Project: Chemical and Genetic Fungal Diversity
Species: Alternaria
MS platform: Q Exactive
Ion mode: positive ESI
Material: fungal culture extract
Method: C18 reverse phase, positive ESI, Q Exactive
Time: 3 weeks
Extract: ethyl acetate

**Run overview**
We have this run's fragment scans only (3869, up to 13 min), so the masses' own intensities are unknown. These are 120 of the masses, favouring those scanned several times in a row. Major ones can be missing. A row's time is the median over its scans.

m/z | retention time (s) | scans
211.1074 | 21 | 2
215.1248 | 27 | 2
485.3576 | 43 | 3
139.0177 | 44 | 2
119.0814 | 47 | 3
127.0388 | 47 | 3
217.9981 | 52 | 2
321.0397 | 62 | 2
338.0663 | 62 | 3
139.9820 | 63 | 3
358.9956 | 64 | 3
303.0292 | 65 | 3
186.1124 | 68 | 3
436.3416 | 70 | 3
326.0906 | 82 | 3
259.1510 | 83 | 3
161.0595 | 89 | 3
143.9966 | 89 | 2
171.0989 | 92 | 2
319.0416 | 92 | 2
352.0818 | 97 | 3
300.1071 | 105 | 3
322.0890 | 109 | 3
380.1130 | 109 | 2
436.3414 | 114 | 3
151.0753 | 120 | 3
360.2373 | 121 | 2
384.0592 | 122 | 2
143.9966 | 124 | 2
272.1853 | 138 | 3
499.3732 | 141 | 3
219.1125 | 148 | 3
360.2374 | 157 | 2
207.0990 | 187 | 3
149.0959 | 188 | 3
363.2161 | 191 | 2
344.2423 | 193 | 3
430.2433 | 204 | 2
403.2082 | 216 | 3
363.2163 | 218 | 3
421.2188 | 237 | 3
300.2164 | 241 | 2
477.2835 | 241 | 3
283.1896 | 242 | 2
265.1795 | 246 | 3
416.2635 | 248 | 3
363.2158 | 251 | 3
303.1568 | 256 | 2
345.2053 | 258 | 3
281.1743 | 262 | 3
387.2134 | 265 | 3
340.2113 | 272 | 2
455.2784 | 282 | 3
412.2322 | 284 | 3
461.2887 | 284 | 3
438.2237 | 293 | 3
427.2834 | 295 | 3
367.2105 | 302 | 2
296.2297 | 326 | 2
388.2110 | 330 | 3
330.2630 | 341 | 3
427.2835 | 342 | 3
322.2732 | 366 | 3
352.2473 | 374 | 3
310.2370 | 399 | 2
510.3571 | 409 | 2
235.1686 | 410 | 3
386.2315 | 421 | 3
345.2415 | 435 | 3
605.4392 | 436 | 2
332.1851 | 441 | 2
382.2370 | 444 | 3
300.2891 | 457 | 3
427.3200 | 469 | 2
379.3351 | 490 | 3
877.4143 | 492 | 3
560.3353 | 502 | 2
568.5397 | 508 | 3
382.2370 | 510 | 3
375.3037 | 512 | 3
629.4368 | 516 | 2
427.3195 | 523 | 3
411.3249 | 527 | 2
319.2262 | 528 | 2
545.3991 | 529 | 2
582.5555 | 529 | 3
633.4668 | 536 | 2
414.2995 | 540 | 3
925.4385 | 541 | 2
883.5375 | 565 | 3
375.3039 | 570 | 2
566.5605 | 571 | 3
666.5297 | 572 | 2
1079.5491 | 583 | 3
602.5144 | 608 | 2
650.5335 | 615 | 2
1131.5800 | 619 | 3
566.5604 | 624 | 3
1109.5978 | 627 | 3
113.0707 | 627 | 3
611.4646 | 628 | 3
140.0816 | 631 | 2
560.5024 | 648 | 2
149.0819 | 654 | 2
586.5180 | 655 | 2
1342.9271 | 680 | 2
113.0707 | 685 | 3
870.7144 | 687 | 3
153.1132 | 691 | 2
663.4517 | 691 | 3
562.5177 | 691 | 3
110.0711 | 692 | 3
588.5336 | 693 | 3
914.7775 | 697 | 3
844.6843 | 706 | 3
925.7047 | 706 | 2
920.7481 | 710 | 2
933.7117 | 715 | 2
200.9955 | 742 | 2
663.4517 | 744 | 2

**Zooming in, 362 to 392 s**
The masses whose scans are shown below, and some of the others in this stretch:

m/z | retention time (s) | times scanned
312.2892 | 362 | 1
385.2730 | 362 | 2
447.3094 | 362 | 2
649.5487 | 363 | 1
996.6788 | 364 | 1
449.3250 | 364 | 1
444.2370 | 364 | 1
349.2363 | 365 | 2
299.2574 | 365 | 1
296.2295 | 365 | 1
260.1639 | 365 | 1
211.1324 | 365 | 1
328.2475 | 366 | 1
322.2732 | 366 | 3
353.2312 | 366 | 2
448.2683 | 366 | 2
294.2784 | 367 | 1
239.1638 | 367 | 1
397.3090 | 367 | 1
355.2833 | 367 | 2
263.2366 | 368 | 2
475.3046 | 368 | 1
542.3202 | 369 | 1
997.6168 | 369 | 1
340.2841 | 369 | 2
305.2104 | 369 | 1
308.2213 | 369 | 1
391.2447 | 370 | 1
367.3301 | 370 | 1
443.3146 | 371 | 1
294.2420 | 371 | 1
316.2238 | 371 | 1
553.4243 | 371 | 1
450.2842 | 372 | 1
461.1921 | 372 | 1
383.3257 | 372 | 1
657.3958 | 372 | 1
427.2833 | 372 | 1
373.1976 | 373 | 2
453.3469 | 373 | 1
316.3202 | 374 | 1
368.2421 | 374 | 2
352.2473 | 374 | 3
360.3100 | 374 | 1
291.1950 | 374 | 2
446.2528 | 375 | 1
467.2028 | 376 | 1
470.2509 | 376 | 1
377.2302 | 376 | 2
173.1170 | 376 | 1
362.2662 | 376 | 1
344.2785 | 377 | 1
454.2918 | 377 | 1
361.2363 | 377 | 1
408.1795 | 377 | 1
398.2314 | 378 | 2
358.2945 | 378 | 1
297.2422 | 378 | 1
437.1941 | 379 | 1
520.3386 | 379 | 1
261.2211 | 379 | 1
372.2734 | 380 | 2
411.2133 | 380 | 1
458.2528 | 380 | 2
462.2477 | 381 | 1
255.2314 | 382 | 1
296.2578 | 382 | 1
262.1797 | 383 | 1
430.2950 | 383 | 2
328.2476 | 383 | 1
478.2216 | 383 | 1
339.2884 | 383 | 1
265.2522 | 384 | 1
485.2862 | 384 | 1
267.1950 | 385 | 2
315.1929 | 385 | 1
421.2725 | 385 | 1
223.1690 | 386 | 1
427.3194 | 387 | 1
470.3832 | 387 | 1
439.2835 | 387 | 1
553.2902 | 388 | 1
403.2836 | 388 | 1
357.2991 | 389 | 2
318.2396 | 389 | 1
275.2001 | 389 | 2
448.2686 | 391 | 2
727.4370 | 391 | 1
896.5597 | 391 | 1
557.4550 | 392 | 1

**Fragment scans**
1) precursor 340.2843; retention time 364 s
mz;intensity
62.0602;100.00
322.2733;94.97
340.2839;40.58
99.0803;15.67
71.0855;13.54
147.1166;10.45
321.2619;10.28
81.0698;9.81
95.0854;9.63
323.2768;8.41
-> Likely formula C20H37NO3 ([M+H]+, ion C20H38NO3+). Class: Organonitrogen compounds.
Peak formulas, by exact mass: 340.2839: C20H38NO3+ precursor; 322.2733: C20H36NO2+ loss of H2O; 147.1166: C11H15+; 99.0803: C6H11O+; 95.0854: C7H11+; 81.0698: C6H9+; 71.0855: C5H11+; 62.0602: C2H8NO+

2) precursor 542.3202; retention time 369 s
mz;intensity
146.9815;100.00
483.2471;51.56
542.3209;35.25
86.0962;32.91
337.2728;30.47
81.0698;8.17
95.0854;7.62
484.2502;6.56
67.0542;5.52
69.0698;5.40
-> Likely formula C26H50NO7P ([M+Na]+, ion C26H50NNaO7P+). Class: Glycerophospholipids.
Peak formulas, by exact mass: 542.3209: C26H50NNaO7P+ precursor; 483.2471: C23H41NaO7P+ loss of C3H9N; 337.2728: C21H37O3+; 146.9815: C2H5NaO4P+; 95.0854: C7H11+; 86.0962: C5H12N+; 81.0698: C6H9+; 69.0698: C5H9+; 67.0542: C5H7+

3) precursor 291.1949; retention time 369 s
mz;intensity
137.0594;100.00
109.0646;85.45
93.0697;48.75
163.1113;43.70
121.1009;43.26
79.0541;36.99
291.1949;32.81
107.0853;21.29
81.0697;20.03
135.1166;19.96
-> Composition C18H27O3+; not identified further.
Peak formulas, by exact mass: 291.1949: C18H27O3+ precursor; 163.1113: C11H15O+ loss of C7H12O2; 137.0594: C8H9O2+ loss of C10H18O; 135.1166: C10H15+ loss of C8H12O3; 109.0646: C7H9O+ loss of C11H18O2; 107.0853: C8H11+ loss of C10H16O3; 93.0697: C7H9+ loss of C11H18O3; 81.0697: C6H9+; 79.0541: C6H7+

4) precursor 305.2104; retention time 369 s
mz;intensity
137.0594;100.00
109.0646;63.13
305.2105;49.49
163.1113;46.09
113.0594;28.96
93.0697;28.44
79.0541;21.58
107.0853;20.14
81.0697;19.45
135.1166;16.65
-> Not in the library, but it fragments like Nandrolone (CC12CCC3C4CCC(=O)C=C4CCC3C1CCC2O) offset by +30.0106 = +CH2O. Formula C19H28O3, [M+H]+. The scaffold is a hypothesis.
Peak formulas, by exact mass: 305.2105: C19H29O3+ precursor; 163.1113: C11H15O+ loss of C8H14O2; 137.0594: C8H9O2+ loss of C11H20O; 135.1166: C10H15+ loss of C9H14O3; 113.0594: C6H9O2+ loss of C13H20O; 109.0646: C7H9O+ loss of C12H20O2; 107.0853: C8H11+ loss of C11H18O3; 93.0697: C7H9+; 81.0697: C6H9+; 79.0541: C6H7+

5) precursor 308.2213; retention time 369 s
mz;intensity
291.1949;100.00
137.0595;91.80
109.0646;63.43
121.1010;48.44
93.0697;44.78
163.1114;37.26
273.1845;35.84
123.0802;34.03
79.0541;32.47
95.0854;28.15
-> Composition C18H30NO3+; not identified further.
Peak formulas, by exact mass: 291.1949: C18H27O3+ loss of NH3; 273.1845: C18H25O2+ loss of H2O + NH3; 163.1114: C11H15O+ loss of C7H15NO2; 137.0595: C8H9O2+ loss of C10H21NO; 123.0802: C8H11O+ loss of C10H19NO2; 109.0646: C7H9O+ loss of C11H21NO2; 95.0854: C7H11+; 93.0697: C7H9+; 79.0541: C6H7+

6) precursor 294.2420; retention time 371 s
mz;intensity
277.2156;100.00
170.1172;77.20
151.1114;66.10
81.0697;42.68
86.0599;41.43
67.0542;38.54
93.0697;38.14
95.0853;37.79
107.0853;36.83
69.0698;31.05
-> Composition C18H32NO2+; not identified further.
Peak formulas, by exact mass: 277.2156: C18H29O2+ loss of NH3; 170.1172: C9H16NO2+ loss of C9H16; 151.1114: C10H15O+ loss of C8H17NO; 107.0853: C8H11+ loss of C10H21NO2; 95.0853: C7H11+ loss of C11H21NO2; 93.0697: C7H9+; 86.0599: C4H8NO+; 81.0697: C6H9+; 69.0698: C5H9+; 67.0542: C5H7+

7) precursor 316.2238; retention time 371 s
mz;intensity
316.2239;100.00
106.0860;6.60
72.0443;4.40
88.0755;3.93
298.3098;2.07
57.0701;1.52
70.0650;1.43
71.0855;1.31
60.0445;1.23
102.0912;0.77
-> Tentatively the lipid FA 18:3;O amide (C18H31NO2, [M+Na]+). Another ion of the same compound would help confirm this.
Peak formulas, by exact mass: 316.2239: C18H31NNaO2+ precursor; 106.0860: C4H12NO2+; 102.0912: C5H12NO+; 88.0755: C4H10NO+; 72.0443: C3H6NO+; 71.0855: C5H11+; 70.0650: C4H8N+; 60.0445: C2H6NO+; 57.0701: C4H9+

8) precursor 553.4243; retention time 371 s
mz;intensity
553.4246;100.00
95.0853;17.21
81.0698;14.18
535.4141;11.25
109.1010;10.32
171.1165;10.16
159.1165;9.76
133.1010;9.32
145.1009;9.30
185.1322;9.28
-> Ion formula probably C36H57O4+.
Peak formulas, by exact mass: 553.4246: C36H57O4+ precursor; 535.4141: C36H55O3+ loss of H2O; 185.1322: C14H17+; 171.1165: C13H15+; 159.1165: C12H15+; 145.1009: C11H13+; 133.1010: C10H13+; 109.1010: C8H13+; 95.0853: C7H11+; 81.0698: C6H9+

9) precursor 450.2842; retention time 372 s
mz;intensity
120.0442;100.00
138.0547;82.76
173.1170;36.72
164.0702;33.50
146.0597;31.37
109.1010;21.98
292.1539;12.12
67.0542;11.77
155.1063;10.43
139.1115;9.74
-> Likely formula C25H39NO6 ([M+H]+, ion C25H40NO6+).
Peak formulas, by exact mass: 292.1539: C16H22NO4+ loss of C9H18O2; 173.1170: C9H17O3+; 164.0702: C9H10NO2+; 155.1063: C9H15O2+; 146.0597: C9H8NO+; 139.1115: C9H15O+; 138.0547: C7H8NO2+; 120.0442: C7H6NO+; 109.1010: C8H13+; 67.0542: C5H7+

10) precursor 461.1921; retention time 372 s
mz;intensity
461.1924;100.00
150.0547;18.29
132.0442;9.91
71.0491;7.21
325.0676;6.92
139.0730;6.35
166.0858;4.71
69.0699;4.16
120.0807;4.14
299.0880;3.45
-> Small ions: 120.0807 C8H10N+, 71.0491 C4H7O+, 69.0699 C5H9+. Commonly read as 120.0807 (phenylalanine immonium), though other structures fit.

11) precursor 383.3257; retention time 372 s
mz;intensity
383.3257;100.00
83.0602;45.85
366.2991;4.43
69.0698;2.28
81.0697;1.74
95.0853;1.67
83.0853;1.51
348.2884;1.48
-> Ion formula probably C22H43N2O3+.
Peak formulas, by exact mass: 383.3257: C22H43N2O3+ precursor; 366.2991: C22H40NO3+ loss of NH3; 83.0602: C4H7N2+; 69.0698: C5H9+

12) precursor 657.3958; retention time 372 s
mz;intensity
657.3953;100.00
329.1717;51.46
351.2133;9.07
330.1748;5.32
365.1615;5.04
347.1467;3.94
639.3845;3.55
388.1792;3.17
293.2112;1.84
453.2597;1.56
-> Likely formula C36H58O9 ([M+Na]+, ion C36H58NaO9+).
Peak formulas, by exact mass: 657.3953: C36H58NaO9+ precursor; 639.3845: C36H56NaO8+ loss of H2O; 351.2133: C18H32NaO5+; 347.1467: C17H24NaO6+; 329.1717: C18H26NaO4+

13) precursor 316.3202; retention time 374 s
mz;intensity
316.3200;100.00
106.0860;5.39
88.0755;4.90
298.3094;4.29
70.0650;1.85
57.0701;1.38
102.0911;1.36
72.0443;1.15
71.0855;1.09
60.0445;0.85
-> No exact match. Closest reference: Lauryldiethanolamine, CCCCCCCCCCCCN(CCO)CCO ([M+H]+ 274.2741), shifted by +42.0470 (+C3H6). Formula C19H41NO2, [M+H]+. Likely change: C3H6 more (longer chain). The link is tentative.
Peak formulas, by exact mass: 316.3200: C19H42NO2+ precursor; 298.3094: C19H40NO+ loss of H2O; 106.0860: C4H12NO2+; 102.0911: C5H12NO+; 88.0755: C4H10NO+; 71.0855: C5H11+; 70.0650: C4H8N+; 60.0445: C2H6NO+; 57.0701: C4H9+

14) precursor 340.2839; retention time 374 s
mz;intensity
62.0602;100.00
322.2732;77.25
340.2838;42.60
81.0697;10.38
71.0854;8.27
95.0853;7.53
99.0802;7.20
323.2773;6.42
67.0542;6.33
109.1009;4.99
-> Composition C20H38NO3+; not identified further. Class: Organonitrogen compounds.
Peak formulas, by exact mass: 340.2838: C20H38NO3+ precursor; 322.2732: C20H36NO2+ loss of H2O; 109.1009: C8H13+; 99.0802: C6H11O+; 95.0853: C7H11+; 81.0697: C6H9+; 71.0854: C5H11+; 67.0542: C5H7+; 62.0602: C2H8NO+

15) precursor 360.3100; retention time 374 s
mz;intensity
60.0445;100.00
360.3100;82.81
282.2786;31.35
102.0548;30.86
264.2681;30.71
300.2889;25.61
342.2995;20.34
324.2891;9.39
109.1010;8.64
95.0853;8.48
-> Level 3: C20H41NO4 | [M+H]+ | Cer 20:0;O3 or isomer. Belongs to ceramide.
Peak formulas, by exact mass: 360.3100: C20H42NO4+ precursor; 342.2995: C20H40NO3+ loss of H2O; 324.2891: C20H38NO2+ loss of 2 H2O; 300.2889: C18H38NO2+ loss of C2H4O2; 282.2786: C18H36NO+ loss of C2H6O3; 264.2681: C18H34N+; 109.1010: C8H13+; 102.0548: C4H8NO2+; 95.0853: C7H11+; 60.0445: C2H6NO+

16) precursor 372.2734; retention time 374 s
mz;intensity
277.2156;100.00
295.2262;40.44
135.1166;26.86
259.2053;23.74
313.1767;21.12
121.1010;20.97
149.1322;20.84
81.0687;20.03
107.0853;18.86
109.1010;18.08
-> Likely formula C20H34O5 ([M+NH4]+, ion C20H38NO5+).
Peak formulas, by exact mass: 295.2262: C18H31O3+ loss of C2H7NO2; 277.2156: C18H29O2+; 259.2053: C18H27O+; 149.1322: C11H17+; 135.1166: C10H15+; 109.1010: C8H13+; 107.0853: C8H11+

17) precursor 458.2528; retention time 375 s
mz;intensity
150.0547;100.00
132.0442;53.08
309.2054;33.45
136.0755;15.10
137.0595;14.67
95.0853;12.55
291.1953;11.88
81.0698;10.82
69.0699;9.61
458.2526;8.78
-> Composition C26H36NO6+; not identified further.
Peak formulas, by exact mass: 458.2526: C26H36NO6+ precursor; 309.2054: C18H29O4+ loss of C8H7NO2; 291.1953: C18H27O3+ loss of C8H9NO3; 150.0547: C8H8NO2+; 137.0595: C8H9O2+; 136.0755: C8H10NO+; 132.0442: C8H6NO+; 95.0853: C7H11+; 81.0698: C6H9+; 69.0699: C5H9+

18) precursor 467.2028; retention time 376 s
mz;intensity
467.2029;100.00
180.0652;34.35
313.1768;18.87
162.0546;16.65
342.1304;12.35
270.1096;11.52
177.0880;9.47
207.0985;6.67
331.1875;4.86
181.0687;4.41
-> Composition C25H32NaO7+; not identified further. Another ion of the same compound would help confirm this.

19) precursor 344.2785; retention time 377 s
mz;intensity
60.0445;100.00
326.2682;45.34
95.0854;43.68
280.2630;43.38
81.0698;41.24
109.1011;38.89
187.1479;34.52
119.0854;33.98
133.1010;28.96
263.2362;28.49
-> Composition C19H38NO4+; not identified further.
Peak formulas, by exact mass: 326.2682: C19H36NO3+ loss of H2O; 280.2630: C18H34NO+ loss of CH2O2 + H2O; 263.2362: C18H31O+; 187.1479: C14H19+; 133.1010: C10H13+; 119.0854: C9H11+; 109.1011: C8H13+; 95.0854: C7H11+; 81.0698: C6H9+; 60.0445: C2H6NO+

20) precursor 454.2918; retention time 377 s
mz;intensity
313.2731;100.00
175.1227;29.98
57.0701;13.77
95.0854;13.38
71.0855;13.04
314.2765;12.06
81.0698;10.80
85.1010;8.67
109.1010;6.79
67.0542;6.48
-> Level 3: LPE 16:0 | C21H44NO7P | [M+H]+. The spectrum gives chain length, not branching or attachment site.
Peak formulas, by exact mass: 313.2731: C19H37O3+ loss of C2H8NO4P; 109.1010: C8H13+; 95.0854: C7H11+; 85.1010: C6H13+; 81.0698: C6H9+; 71.0855: C5H11+; 67.0542: C5H7+; 57.0701: C4H9+

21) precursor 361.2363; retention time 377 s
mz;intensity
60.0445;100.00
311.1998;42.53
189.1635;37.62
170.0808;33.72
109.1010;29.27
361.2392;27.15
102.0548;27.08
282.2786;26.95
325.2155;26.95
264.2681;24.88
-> Likely formula C22H32O4 ([M+H]+, ion C22H33O4+).
Peak formulas, by exact mass: 361.2392: C22H33O4+ precursor; 325.2155: C22H29O2+ loss of 2 H2O; 311.1998: C21H27O2+; 189.1635: C14H21+ loss of C8H12O4; 109.1010: C8H13+
Structure candidates for C22H32O4 [M+H]+, most likely first: Guignardone Y, COC1CC(O)C2=C(CC3C(C(C)=CCC=C(C)C)CCC3(C)O2)C1=O (17%); other (83%)

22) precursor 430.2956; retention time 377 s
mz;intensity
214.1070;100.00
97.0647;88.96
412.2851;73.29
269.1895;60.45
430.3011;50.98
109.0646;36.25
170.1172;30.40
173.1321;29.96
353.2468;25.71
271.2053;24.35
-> Neutral losses: H2O to 412.2851. Formula candidates: C26H40NO4+, score 0.76. If C26H40NO4+: peaks explained: 412.2851 C26H38NO3+, 353.2468 C24H33O2+, 271.2053 C19H27O+, 269.1895 C19H25O+, 214.1070 C10H16NO4+, 173.1321 C13H17+, 170.1172 C9H16NO2+, 109.0646 C7H9O+, 97.0647 C6H9O+. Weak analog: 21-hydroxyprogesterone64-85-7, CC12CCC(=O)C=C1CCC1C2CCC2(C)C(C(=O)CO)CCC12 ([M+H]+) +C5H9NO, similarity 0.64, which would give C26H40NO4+.

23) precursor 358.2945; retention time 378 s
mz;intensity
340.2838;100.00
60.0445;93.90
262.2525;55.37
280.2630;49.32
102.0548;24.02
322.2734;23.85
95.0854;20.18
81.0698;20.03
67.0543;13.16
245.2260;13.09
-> Composition C20H40NO4+; not identified further.
Peak formulas, by exact mass: 340.2838: C20H38NO3+ loss of H2O; 322.2734: C20H36NO2+ loss of 2 H2O; 280.2630: C18H34NO+ loss of C2H6O3; 262.2525: C18H32N+; 245.2260: C18H29+; 102.0548: C4H8NO2+; 95.0854: C7H11+; 81.0698: C6H9+; 67.0543: C5H7+; 60.0445: C2H6NO+

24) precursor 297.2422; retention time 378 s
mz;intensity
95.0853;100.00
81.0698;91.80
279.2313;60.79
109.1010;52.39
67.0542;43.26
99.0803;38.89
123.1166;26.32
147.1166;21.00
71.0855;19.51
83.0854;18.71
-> Composition C18H33O3+; not identified further.
Peak formulas, by exact mass: 279.2313: C18H31O2+ loss of H2O; 147.1166: C11H15+; 123.1166: C9H15+ loss of C9H18O3; 109.1010: C8H13+ loss of C10H20O3; 99.0803: C6H11O+ loss of C12H22O2; 95.0853: C7H11+; 83.0854: C6H11+; 81.0698: C6H9+; 71.0855: C5H11+; 67.0542: C5H7+

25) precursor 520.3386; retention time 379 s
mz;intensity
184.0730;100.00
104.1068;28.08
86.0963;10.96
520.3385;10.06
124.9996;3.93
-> Fragments are those of a lysophosphatidylcholine. Mass fits LPC 18:2, C26H50NO7P, as [M+H]+.
Peak formulas, by exact mass: 520.3385: C26H51NO7P+ precursor; 184.0730: C5H15NO4P+; 104.1068: C5H14NO+; 86.0963: C5H12N+

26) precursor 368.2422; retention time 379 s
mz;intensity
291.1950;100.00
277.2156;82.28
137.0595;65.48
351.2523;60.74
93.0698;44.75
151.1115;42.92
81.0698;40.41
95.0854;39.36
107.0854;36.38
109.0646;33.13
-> Likely formula C20H30O5 ([M+NH4]+, ion C20H34NO5+).
Peak formulas, by exact mass: 291.1950: C18H27O3+ loss of C2H7NO2; 277.2156: C18H29O2+ loss of C2H5NO3; 151.1115: C10H15O+; 137.0595: C8H9O2+; 109.0646: C7H9O+; 107.0854: C8H11+; 95.0854: C7H11+; 93.0698: C7H9+; 81.0698: C6H9+

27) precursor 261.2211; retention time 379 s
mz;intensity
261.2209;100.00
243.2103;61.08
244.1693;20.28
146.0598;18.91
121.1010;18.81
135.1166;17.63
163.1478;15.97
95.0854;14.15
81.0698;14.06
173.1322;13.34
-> Composition C18H29O+; not identified further.
Peak formulas, by exact mass: 261.2209: C18H29O+ precursor; 243.2103: C18H27+ loss of H2O; 173.1322: C13H17+ loss of C5H12O; 163.1478: C12H19+ loss of C6H10O; 135.1166: C10H15+ loss of C8H14O; 95.0854: C7H11+ loss of C11H18O; 81.0698: C6H9+ loss of C12H20O

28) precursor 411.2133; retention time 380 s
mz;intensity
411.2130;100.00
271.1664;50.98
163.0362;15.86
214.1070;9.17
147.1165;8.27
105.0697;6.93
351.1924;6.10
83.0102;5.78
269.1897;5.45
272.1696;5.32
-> Likely formula C23H32O5 ([M+Na]+, ion C23H32NaO5+).
Peak formulas, by exact mass: 411.2130: C23H32NaO5+ precursor; 351.1924: C21H28NaO3+ loss of C2H4O2; 271.1664: C16H24NaO2+ loss of C7H8O3; 269.1897: C19H25O+ loss of C4H7NaO4; 163.0362: C7H8NaO3+; 147.1165: C11H15+; 105.0697: C8H9+; 83.0102: C2H4NaO2+
Structure candidates for C23H32O5 [M+Na]+, most likely first: Tricycloalternarene b, CC(=O)OCC(C)=CCCC(C)C1=CCC2(C)OC3=C(CC12)C(=O)C(O)CC3 (11%); other (89%)

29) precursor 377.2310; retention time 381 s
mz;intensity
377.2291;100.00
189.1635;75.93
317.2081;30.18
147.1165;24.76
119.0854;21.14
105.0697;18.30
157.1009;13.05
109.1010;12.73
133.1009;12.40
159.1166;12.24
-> Appears at about the same time as scan 16, and the two masses fit one molecule, C20H34O5, as [M+NH4]+ there and [M+Na]+ here. From this scan alone: Small ions: 159.1166 C12H15+, 157.1009 C12H13+, 147.1165 C11H15+, 133.1009 C10H13+, 119.0854 C9H11+, 109.1010 C8H13+, 105.0697 C8H9+.

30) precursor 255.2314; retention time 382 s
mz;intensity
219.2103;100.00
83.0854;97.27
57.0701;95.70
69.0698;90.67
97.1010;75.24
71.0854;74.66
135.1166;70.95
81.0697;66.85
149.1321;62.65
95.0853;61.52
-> Composition C16H31O2+; not identified further. Class: Fatty Acyls.
Peak formulas, by exact mass: 219.2103: C16H27+ loss of 2 H2O; 135.1166: C10H15+; 97.1010: C7H13+ loss of C9H18O2; 95.0853: C7H11+ loss of C9H20O2; 83.0854: C6H11+ loss of C10H20O2; 81.0697: C6H9+ loss of C10H22O2; 71.0854: C5H11+ loss of C11H20O2; 69.0698: C5H9+ loss of C11H22O2; 57.0701: C4H9+ loss of C12H22O2

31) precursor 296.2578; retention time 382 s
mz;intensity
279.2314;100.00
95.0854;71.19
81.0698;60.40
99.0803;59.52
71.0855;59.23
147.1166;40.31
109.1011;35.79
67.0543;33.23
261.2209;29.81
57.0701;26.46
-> Composition C18H34NO2+; not identified further.
Peak formulas, by exact mass: 279.2314: C18H31O2+ loss of NH3; 261.2209: C18H29O+ loss of H2O + NH3; 147.1166: C11H15+; 109.1011: C8H13+ loss of C10H21NO2; 99.0803: C6H11O+ loss of C12H23NO; 95.0854: C7H11+; 81.0698: C6H9+; 71.0855: C5H11+; 67.0543: C5H7+; 57.0701: C4H9+

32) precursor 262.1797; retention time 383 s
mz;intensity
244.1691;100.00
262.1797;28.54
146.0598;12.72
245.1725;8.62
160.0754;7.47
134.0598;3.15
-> Composition C16H24NO2+; not identified further.
Peak formulas, by exact mass: 262.1797: C16H24NO2+ precursor; 244.1691: C16H22NO+ loss of H2O; 160.0754: C10H10NO+ loss of C6H14O; 146.0598: C9H8NO+ loss of C7H16O

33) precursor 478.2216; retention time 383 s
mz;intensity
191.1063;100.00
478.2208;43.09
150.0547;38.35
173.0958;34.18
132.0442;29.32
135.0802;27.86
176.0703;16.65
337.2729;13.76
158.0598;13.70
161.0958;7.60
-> Likely formula C28H31NO6 ([M+H]+, ion C28H32NO6+). Class: Benzene and substituted derivatives.
Peak formulas, by exact mass: 478.2208: C28H32NO6+ precursor; 191.1063: C12H15O2+; 176.0703: C10H10NO2+; 173.0958: C12H13O+; 161.0958: C11H13O+; 158.0598: C10H8NO+; 150.0547: C8H8NO2+; 135.0802: C9H11O+; 132.0442: C8H6NO+
Structure candidates for C28H31NO6 [M+H]+, most likely first: CC(C)(c1ccc(OCC(O)CNc2ccccc2C(=O)O)cc1)c1ccc(OCC2CO2)cc1 (in silico) (22%); other (78%)

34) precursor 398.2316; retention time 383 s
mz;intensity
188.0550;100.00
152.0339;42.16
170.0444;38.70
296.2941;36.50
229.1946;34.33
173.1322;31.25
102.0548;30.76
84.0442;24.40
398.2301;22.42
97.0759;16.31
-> Likely formula C24H31NO4 ([M+H]+, ion C24H32NO4+). Class: Pyrrolines.
Peak formulas, by exact mass: 398.2301: C24H32NO4+ precursor; 229.1946: C17H25+ loss of C7H7NO4; 173.1322: C13H17+; 170.0444: C7H8NO4+; 152.0339: C7H6NO3+; 102.0548: C4H8NO2+; 84.0442: C4H6NO+
Structure candidates for C24H31NO4 [M+H]+, most likely first: Altercrasin E, CC=CC1C=C2C=CC3CC(C)CCC3C2(C)C(=O)C12C(=O)NC(C(C)O)C2=O (15%); CC=CC=CC1C=CC2CC(C)C=CC2C1(C)C(O)=C1C(=O)NC(C(C)O)C1=O (in silico) (10%); other (75%)

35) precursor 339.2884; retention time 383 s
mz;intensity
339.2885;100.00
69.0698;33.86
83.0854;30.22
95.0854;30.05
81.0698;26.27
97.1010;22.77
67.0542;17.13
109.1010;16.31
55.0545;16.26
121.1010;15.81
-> Composition C21H39O3+; not identified further. Class: Glycerolipids.
Peak formulas, by exact mass: 339.2885: C21H39O3+ precursor; 109.1010: C8H13+; 97.1010: C7H13+; 95.0854: C7H11+; 83.0854: C6H11+; 81.0698: C6H9+; 69.0698: C5H9+; 67.0542: C5H7+; 55.0545: C4H7+

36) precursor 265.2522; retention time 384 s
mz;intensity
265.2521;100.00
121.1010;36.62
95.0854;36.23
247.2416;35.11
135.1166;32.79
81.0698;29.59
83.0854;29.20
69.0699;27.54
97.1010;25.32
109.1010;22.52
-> Composition C18H33O+; not identified further. Class: Fatty Acyls.
Peak formulas, by exact mass: 265.2521: C18H33O+ precursor; 247.2416: C18H31+ loss of H2O; 135.1166: C10H15+ loss of C8H18O; 109.1010: C8H13+ loss of C10H20O; 97.1010: C7H13+ loss of C11H20O; 95.0854: C7H11+ loss of C11H22O; 83.0854: C6H11+ loss of C12H22O; 81.0698: C6H9+ loss of C12H24O; 69.0699: C5H9+ loss of C13H24O

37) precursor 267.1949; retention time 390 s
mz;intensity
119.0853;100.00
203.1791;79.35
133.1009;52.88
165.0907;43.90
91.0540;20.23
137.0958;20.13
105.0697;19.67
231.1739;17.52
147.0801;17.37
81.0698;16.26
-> Composition C16H27O3+; not identified further.
Peak formulas, by exact mass: 231.1739: C16H23O+ loss of 2 H2O; 203.1791: C15H23+ loss of CH2O2 + H2O; 165.0907: C10H13O2+ loss of C6H14O; 137.0958: C9H13O+ loss of C7H14O2; 133.1009: C10H13+ loss of C6H14O3; 119.0853: C9H11+ loss of C7H16O3; 105.0697: C8H9+ loss of C8H18O3; 91.0540: C7H7+ loss of C9H20O3; 81.0698: C6H9+ loss of C10H18O3

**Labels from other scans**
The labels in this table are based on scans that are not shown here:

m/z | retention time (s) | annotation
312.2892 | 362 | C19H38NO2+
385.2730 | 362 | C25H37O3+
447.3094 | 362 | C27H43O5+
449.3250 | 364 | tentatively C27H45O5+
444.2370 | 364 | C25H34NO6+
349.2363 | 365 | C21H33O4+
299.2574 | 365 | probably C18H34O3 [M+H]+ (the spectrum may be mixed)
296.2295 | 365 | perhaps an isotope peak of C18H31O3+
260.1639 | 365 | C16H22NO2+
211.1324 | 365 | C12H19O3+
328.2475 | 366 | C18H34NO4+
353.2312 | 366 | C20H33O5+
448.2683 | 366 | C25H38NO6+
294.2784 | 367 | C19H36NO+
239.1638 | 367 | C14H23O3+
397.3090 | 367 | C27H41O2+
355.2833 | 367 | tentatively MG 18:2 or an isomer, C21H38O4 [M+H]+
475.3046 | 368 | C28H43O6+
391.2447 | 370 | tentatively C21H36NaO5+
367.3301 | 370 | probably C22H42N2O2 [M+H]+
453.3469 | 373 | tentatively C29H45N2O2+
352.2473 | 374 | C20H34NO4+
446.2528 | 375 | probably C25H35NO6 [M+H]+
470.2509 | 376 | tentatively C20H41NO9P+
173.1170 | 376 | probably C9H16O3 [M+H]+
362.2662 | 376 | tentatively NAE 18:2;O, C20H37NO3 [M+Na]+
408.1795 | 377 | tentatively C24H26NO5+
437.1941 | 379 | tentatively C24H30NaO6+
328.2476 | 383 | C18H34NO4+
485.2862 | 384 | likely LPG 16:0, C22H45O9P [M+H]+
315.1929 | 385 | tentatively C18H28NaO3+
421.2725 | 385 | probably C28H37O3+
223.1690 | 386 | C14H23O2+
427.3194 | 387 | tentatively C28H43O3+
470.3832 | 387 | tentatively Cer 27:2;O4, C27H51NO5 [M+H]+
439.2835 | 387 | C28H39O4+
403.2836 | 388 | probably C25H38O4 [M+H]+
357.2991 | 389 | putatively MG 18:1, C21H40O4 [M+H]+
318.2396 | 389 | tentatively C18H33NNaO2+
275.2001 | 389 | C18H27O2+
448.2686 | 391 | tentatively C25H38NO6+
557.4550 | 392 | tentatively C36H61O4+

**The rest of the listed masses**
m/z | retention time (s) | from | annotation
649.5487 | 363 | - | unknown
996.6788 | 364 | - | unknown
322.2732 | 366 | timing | probably [M+H-H2O]+ of the molecule that gives 340.2841 (C20H37NO3)
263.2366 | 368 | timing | probably [M+H-2H2O]+ of the molecule that gives 299.2574 (C18H34O3)
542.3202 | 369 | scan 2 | probably C26H50NO7P [M+Na]+
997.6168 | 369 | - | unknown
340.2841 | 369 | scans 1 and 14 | probably C20H37NO3 [M+H]+
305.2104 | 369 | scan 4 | probably C19H28O3 [M+H]+
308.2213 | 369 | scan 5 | C18H30NO3+
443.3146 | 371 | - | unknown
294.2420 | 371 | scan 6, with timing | probably [M+H]+ of the molecule that gives 316.2238 (tentatively FA 18:3;O amide)
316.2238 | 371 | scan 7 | tentatively FA 18:3;O amide, C18H31NO2 [M+Na]+
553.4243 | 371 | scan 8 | tentatively C36H57O4+
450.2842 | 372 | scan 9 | probably C25H39NO6 [M+H]+
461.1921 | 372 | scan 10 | unknown
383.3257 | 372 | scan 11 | tentatively C22H43N2O3+
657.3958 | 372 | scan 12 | probably C36H58O9 [M+Na]+
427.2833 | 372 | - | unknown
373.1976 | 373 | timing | probably [M+Na]+ of the molecule that gives 368.2421 (C20H30O5)
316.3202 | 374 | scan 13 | probably C19H41NO2 [M+H]+
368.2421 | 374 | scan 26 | probably C20H30O5 [M+NH4]+
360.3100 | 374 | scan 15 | tentatively Cer 20:0;O3 or an isomer, C20H41NO4 [M+H]+
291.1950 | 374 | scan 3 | C18H27O3+
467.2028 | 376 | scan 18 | probably C25H32NaO7+
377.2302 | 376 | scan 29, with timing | probably [M+Na]+ of the molecule that gives 372.2734 (C20H34O5)
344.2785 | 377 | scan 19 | C19H38NO4+
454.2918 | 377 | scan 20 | LPE 16:0, C21H44NO7P [M+H]+
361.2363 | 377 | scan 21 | probably C22H32O4 [M+H]+
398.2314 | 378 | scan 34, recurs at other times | probably C24H31NO4 [M+H]+ (perhaps background, or a peak's tail)
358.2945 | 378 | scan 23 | C20H40NO4+
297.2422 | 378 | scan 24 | C18H33O3+
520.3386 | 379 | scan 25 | LPC 18:2, C26H50NO7P [M+H]+
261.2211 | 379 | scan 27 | C18H29O+
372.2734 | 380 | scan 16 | probably C20H34O5 [M+NH4]+
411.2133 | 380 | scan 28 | probably C23H32O5 [M+Na]+
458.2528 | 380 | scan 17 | C26H36NO6+
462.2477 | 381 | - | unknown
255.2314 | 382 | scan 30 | C16H31O2+
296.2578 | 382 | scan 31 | C18H34NO2+
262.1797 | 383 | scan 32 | C16H24NO2+
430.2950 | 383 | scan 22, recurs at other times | unknown (perhaps background, or a peak's tail)
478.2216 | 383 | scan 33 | probably C28H31NO6 [M+H]+
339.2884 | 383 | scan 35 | C21H39O3+
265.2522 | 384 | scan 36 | C18H33O+
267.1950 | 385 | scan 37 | C16H27O3+
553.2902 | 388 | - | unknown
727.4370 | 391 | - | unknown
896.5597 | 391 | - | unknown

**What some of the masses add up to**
- At 365 s, 2 masses probably come from one molecule, C18H34O3: 299.2574 [M+H]+ and 263.2366 [M+H-2H2O]+.
- At 369 s, 2 masses probably come from one molecule, C20H37NO3: 340.2841 [M+H]+ and 322.2732 [M+H-H2O]+.
- At 371 s, 2 masses probably come from one molecule, tentatively FA 18:3;O amide (C18H31NO2): 316.2238 [M+Na]+ and 294.2420 [M+H]+.
- At 374 s, 2 masses probably come from one molecule, C20H30O5: 368.2421 [M+NH4]+ and 373.1976 [M+Na]+.
- At 380 s, 2 masses probably come from one molecule, C20H34O5: 372.2734 [M+NH4]+ and 377.2302 [M+Na]+.